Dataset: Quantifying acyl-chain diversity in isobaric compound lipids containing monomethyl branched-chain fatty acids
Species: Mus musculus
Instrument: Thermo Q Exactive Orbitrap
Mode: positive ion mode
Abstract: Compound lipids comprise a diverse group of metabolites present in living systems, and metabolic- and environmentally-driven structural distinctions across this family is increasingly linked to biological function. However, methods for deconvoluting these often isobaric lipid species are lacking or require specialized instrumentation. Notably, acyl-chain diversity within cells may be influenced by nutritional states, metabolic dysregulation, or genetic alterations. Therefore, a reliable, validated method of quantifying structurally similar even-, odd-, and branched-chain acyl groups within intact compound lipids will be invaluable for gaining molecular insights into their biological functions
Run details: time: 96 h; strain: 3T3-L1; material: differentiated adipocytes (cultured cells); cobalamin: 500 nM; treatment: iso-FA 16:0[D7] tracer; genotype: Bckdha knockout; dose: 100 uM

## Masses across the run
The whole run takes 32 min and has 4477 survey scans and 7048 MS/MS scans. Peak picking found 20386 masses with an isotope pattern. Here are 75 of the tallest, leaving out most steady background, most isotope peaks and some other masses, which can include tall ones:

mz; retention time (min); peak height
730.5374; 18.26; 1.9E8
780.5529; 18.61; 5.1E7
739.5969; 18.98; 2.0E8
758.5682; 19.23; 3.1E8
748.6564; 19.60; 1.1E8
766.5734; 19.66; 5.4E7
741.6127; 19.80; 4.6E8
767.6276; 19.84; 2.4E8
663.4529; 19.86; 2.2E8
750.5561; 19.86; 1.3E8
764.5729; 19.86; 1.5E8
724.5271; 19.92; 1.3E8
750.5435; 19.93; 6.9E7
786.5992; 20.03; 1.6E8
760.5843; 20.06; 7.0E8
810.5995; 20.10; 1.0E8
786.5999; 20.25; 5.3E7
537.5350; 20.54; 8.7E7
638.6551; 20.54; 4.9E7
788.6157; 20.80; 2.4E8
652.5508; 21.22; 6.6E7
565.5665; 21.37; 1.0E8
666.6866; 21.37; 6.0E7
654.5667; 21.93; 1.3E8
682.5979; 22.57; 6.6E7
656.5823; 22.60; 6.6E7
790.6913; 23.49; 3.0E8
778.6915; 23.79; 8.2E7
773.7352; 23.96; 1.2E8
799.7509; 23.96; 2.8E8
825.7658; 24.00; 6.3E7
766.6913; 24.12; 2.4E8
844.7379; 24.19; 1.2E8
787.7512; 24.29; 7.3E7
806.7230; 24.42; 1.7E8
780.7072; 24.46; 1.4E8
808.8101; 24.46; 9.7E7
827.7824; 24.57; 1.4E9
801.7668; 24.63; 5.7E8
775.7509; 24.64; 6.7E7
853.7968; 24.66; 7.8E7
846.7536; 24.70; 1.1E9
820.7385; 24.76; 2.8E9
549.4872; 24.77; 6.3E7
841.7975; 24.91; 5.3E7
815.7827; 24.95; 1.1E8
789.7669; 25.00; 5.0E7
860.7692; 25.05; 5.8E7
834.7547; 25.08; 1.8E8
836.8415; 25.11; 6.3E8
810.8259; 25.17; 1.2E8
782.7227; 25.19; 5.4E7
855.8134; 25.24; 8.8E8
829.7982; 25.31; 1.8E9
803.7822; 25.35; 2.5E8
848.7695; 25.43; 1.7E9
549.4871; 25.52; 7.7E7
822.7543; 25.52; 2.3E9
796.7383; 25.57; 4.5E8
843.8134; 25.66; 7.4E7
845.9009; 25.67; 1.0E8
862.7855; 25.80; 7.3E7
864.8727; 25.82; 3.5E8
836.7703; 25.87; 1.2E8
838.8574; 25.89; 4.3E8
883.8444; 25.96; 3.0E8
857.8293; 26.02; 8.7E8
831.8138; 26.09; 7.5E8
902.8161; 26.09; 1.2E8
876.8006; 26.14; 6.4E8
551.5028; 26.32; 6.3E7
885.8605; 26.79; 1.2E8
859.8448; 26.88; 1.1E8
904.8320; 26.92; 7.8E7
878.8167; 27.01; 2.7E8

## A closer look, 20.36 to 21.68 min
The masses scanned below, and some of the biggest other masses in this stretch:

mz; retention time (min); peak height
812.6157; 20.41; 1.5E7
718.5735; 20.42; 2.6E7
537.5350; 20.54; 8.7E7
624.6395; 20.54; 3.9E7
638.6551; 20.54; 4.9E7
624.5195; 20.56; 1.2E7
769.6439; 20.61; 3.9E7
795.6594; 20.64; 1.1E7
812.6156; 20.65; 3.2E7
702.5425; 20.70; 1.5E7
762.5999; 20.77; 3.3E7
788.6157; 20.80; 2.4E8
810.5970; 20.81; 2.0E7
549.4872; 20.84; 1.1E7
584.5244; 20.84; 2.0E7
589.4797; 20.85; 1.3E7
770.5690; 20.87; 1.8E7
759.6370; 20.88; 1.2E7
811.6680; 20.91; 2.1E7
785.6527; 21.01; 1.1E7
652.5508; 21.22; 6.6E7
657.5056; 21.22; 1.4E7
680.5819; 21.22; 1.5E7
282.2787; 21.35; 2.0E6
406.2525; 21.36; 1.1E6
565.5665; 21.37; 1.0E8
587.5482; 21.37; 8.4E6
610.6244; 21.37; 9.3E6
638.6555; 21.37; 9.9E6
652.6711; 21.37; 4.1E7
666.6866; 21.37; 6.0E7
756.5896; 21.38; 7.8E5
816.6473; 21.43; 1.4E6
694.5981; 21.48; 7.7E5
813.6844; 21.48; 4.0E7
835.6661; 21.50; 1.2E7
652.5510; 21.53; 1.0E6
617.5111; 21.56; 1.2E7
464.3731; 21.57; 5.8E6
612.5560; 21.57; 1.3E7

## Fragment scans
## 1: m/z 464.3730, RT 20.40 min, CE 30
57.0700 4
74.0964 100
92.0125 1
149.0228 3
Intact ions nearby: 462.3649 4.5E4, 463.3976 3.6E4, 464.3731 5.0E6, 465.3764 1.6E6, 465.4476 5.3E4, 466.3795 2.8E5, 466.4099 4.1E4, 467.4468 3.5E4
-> Ion formula probably C28H50NO4+. (p = 0.78).
Assigned peaks:
74.0964 C4H12N+
57.0700 C4H9+

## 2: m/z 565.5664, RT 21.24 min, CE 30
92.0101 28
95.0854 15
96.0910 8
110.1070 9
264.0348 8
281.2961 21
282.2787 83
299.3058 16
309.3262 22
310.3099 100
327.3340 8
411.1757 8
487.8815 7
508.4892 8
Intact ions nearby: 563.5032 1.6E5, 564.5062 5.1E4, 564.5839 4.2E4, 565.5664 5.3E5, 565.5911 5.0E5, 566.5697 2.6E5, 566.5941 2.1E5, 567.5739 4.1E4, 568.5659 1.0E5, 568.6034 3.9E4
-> Tentatively N-[2-(hexadecanoylamino)ethyl]octadecanamide, CCCCCCCCCCCCCCCCCC(=O)NCCNC(=O)CCCCCCCCCCCCCCC or a related isomer (C36H72N2O2, [M+H]+). (p = 0.61).
Assigned peaks:
310.3099 C20H40NO+
309.3262 C20H41N2+
299.3058 C18H39N2O+
282.2787 C18H36NO+
95.0854 C7H11+

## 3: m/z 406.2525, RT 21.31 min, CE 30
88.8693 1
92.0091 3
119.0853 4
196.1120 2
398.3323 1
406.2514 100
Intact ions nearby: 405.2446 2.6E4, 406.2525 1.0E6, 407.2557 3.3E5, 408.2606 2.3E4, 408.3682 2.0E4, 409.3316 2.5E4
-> [M+H]+ of C30H31N, probably diAMS, CC(C)(c1ccccc1)c1ccc(Nc2ccc(C(C)(C)c3ccccc3)cc2)cc1.

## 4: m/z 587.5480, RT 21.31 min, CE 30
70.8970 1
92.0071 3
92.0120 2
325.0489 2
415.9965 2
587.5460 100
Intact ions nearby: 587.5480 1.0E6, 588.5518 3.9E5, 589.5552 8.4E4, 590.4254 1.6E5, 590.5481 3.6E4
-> Appears at about the same time as scan 2, and the two masses fit one molecule, C36H72N2O2, as [M+H]+ there and [M+Na]+ here. So this ion is probably C36H72N2NaO2+.

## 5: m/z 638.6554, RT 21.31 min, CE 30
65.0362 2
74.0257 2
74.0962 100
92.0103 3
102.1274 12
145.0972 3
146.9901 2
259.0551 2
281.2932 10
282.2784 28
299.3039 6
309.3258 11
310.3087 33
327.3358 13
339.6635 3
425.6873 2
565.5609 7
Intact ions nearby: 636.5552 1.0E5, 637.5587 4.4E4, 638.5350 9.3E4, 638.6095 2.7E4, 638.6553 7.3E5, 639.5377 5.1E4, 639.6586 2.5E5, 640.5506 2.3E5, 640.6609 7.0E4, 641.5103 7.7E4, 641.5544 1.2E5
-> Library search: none. Ranked ion formulas (unconfirmed): C40H84N3O2+, score 0.52. If C40H84N3O2+: assigned product ions: 327.3358 C20H43N2O+, 310.3087 C20H40NO+, 309.3258 C20H41N2+, 299.3039 C18H39N2O+, 282.2784 C18H36NO+, 102.1274 C6H16N+, 74.0962 C4H12N+.

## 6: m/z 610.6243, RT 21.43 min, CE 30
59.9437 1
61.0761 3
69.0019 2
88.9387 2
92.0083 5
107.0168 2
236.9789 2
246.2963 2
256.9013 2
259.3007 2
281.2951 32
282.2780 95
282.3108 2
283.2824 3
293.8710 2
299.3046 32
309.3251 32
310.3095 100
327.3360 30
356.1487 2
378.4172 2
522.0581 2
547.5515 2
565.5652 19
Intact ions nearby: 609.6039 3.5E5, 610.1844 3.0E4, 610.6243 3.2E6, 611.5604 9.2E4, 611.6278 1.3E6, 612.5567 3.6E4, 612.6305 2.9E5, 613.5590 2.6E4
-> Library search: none. Ranked ion formulas (unconfirmed): C38H80N3O2+, score 0.65. If C38H80N3O2+: peaks explained: 565.5652 C36H73N2O2+, 327.3360 C20H43N2O+, 310.3095 C20H40NO+, 309.3251 C20H41N2+, 299.3046 C18H39N2O+, 282.2780 C18H36NO+, 281.2951 C18H37N2+. Neutral losses: C2H7N to 565.5652.

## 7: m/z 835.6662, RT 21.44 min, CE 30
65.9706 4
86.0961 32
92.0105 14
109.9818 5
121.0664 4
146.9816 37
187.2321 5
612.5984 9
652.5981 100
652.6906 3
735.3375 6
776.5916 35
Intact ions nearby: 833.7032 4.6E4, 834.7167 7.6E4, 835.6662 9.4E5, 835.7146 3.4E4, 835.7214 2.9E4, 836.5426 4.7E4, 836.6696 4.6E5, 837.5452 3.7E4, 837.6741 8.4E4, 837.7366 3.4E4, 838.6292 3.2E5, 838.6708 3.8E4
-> Lipid SM 42:2;O2 (C47H93N2O6P, [M+Na]+); chains and positions are not fixed. (p = 0.95).
Assigned peaks:
776.5916 C44H84NNaO6P+
652.5981 C42H79NNaO2+
146.9816 C2H5NaO4P+
92.0105 C3H3NNaO+
86.0961 C5H12N+

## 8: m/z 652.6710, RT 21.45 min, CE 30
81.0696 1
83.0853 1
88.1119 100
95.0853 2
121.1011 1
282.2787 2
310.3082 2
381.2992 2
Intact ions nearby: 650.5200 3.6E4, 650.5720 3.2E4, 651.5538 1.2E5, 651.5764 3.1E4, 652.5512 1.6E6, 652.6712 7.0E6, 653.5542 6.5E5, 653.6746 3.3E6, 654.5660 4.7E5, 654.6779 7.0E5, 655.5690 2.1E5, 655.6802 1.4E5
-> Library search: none. Ranked ion formulas (unconfirmed): C41H86N3O2+, score 0.77. Small ions: 88.1119 C5H14N+.

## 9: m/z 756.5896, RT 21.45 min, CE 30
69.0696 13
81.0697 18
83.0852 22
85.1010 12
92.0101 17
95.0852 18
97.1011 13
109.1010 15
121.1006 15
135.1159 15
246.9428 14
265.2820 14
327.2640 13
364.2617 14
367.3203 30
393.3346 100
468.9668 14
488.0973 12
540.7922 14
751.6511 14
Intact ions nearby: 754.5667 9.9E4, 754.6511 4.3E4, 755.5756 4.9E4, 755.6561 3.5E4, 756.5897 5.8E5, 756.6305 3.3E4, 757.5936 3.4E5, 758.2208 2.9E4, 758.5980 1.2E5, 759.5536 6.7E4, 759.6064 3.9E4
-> Lipid PE O-38:3 (C43H82NO7P, [M+H]+); chains and positions are not fixed. (p = 1.00).
Assigned peaks:
393.3346 C25H45O3+
367.3203 C23H43O3+
135.1159 C10H15+
121.1006 C9H13+
109.1010 C8H13+
97.1011 C7H13+
95.0852 C7H11+
85.1010 C6H13+
83.0852 C6H11+
81.0697 C6H9+
69.0696 C5H9+

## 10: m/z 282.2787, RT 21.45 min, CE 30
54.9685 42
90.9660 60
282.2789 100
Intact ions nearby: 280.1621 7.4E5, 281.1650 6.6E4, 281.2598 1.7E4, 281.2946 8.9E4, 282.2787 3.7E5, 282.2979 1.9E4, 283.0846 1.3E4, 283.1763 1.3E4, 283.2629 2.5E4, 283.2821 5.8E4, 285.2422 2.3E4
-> Ion formula probably C18H36NO+. This scan alone may not settle the call.

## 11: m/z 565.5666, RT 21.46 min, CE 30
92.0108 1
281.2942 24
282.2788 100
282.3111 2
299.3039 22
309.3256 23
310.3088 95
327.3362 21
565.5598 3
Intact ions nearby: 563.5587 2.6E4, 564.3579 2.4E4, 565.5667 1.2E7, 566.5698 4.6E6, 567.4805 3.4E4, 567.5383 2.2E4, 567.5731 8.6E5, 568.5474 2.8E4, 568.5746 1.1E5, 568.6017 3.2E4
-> Tentatively N-[2-(hexadecanoylamino)ethyl]octadecanamide, CCCCCCCCCCCCCCCCCC(=O)NCCNC(=O)CCCCCCCCCCCCCCC or a related isomer (C36H72N2O2, [M+H]+). (p = 0.64).
Assigned peaks:
565.5598 C36H73N2O2+ precursor
327.3362 C20H43N2O+
310.3088 C20H40NO+
309.3256 C20H41N2+
299.3039 C18H39N2O+
282.2788 C18H36NO+
281.2942 C18H37N2+

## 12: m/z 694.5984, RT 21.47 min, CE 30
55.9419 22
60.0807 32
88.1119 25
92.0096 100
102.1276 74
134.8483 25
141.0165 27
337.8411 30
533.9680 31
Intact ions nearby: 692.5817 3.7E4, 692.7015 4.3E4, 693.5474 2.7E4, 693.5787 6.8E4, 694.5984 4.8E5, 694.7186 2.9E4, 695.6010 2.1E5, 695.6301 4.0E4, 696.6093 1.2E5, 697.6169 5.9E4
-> Ion formula probably C42H80NO6+. This scan alone may not settle the call. (p = 0.72)

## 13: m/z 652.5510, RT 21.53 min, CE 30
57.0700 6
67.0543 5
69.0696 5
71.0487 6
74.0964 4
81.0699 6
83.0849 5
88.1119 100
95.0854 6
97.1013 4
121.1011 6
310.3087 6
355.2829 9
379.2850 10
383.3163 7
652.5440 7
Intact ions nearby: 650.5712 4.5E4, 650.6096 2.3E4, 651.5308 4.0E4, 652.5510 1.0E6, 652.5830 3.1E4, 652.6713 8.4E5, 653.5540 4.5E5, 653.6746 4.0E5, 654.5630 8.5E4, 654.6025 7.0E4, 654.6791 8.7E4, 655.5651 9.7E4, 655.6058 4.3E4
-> Ion formula C39H74NO6+; adduct and structure open. (p = 0.96). Class: Glycerolipids.
Assigned peaks:
652.5440 C39H74NO6+ precursor
383.3163 C23H43O4+
379.2850 C23H39O4+
355.2829 C21H39O4+
310.3087 C20H40NO+
121.1011 C9H13+
95.0854 C7H11+
83.0849 C6H11+
81.0699 C6H9+
71.0487 C4H7O+
69.0696 C5H9+
67.0543 C5H7+
57.0700 C4H9+

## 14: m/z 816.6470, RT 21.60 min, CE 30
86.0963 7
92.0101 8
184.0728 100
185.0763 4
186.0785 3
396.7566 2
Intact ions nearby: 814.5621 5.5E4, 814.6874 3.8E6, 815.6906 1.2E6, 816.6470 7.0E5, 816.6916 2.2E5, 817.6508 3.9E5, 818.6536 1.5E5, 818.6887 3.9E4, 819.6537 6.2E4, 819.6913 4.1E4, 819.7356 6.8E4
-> PC 38:1, C46H90NO8P, [M+H]+; phosphatidylcholine by its class-specific fragments. Only the total of carbons and double bonds is known.
Assigned peaks:
184.0728 C5H15NO4P+
86.0963 C5H12N+

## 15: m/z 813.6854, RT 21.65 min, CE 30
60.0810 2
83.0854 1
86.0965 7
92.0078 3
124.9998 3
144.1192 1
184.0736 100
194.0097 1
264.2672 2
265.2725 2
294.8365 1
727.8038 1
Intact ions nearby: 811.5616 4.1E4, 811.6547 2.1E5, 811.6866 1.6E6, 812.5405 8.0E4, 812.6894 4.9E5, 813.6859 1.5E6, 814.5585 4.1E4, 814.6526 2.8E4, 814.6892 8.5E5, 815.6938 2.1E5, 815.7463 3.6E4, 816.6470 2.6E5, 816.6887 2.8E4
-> This mass peaks at the same time as that of scan 7, and together they fit one molecule, C47H93N2O6P, as [M+Na]+ there and [M+H]+ here. [M+H]+ of SM 42:2;O2, C47H93N2O6P (rule-based lipid annotation).
Assigned peaks:
184.0736 C5H15NO4P+
86.0965 C5H12N+

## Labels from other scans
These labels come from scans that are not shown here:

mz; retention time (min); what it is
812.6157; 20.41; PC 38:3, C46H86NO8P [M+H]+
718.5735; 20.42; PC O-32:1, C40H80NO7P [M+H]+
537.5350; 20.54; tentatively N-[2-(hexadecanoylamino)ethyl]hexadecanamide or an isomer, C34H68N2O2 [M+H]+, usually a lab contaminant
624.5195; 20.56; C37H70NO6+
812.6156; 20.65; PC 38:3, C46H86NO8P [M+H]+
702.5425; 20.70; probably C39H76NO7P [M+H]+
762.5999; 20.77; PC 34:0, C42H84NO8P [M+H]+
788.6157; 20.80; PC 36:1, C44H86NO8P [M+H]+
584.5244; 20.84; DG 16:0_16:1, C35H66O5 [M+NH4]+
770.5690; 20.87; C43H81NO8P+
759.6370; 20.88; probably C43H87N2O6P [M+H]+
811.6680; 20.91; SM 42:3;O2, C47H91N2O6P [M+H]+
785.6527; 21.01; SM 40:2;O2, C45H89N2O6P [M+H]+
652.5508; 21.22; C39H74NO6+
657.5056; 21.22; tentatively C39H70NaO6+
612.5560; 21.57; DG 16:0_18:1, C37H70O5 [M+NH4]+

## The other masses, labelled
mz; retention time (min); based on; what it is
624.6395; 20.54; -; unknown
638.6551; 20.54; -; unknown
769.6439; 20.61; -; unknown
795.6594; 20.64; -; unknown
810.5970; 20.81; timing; probably [M+Na]+ of the molecule that gives 788.6157 (PC 36:1)
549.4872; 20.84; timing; probably [M+H-H2O]+ of the molecule that gives 584.5244 (DG 16:0_16:1)
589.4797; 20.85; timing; probably [M+Na]+ of the molecule that gives 584.5244 (DG 16:0_16:1)
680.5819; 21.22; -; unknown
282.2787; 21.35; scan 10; tentatively C18H36NO+
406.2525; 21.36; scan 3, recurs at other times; likely diAMS, C30H31N [M+H]+, usually a lab contaminant (perhaps background, or a peak's tail)
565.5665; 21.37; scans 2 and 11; tentatively N-[2-(hexadecanoylamino)ethyl]octadecanamide or an isomer, C36H72N2O2 [M+H]+, usually a lab contaminant
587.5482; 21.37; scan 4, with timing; probably [M+Na]+ of the molecule that gives 565.5665 (tentatively N-[2-(hexadecanoylamino)ethyl]octadecanamide or an isomer), usually a lab contaminant
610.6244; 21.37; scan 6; unknown
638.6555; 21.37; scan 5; unknown
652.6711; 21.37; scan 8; unknown
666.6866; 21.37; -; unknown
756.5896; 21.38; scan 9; PE O-38:3, C43H82NO7P [M+H]+
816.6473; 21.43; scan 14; PC 38:1, C46H90NO8P [M+H]+
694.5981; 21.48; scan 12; tentatively C42H80NO6+
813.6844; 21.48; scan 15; SM 42:2;O2, C47H93N2O6P [M+H]+
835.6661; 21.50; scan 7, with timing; probably [M+Na]+ of the molecule that gives 813.6844 (SM 42:2;O2)
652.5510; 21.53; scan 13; C39H74NO6+
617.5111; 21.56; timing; probably [M+Na]+ of the molecule that gives 612.5560 (DG 16:0_18:1)
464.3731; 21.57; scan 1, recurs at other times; tentatively C28H50NO4+ (perhaps background, or a peak's tail)

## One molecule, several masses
- At 20.80 min, 2 masses probably come from one molecule, PC 36:1 (C44H86NO8P): 788.6157 [M+H]+ and 810.5970 [M+Na]+.
- At 20.84 min, 3 masses probably come from one molecule, DG 16:0_16:1 (C35H66O5): 584.5244 [M+NH4]+, 589.4797 [M+Na]+ and 549.4872 [M+H-H2O]+.
- At 21.37 min, 2 masses probably come from one molecule, tentatively N-[2-(hexadecanoylamino)ethyl]octadecanamide or an isomer (C36H72N2O2), usually a lab contaminant: 565.5665 [M+H]+ and 587.5482 [M+Na]+.
- At 21.48 min, 2 masses probably come from one molecule, SM 42:2;O2 (C47H93N2O6P): 813.6844 [M+H]+ and 835.6661 [M+Na]+.
- At 21.57 min, 2 masses probably come from one molecule, DG 16:0_18:1 (C37H70O5): 612.5560 [M+NH4]+ and 617.5111 [M+Na]+.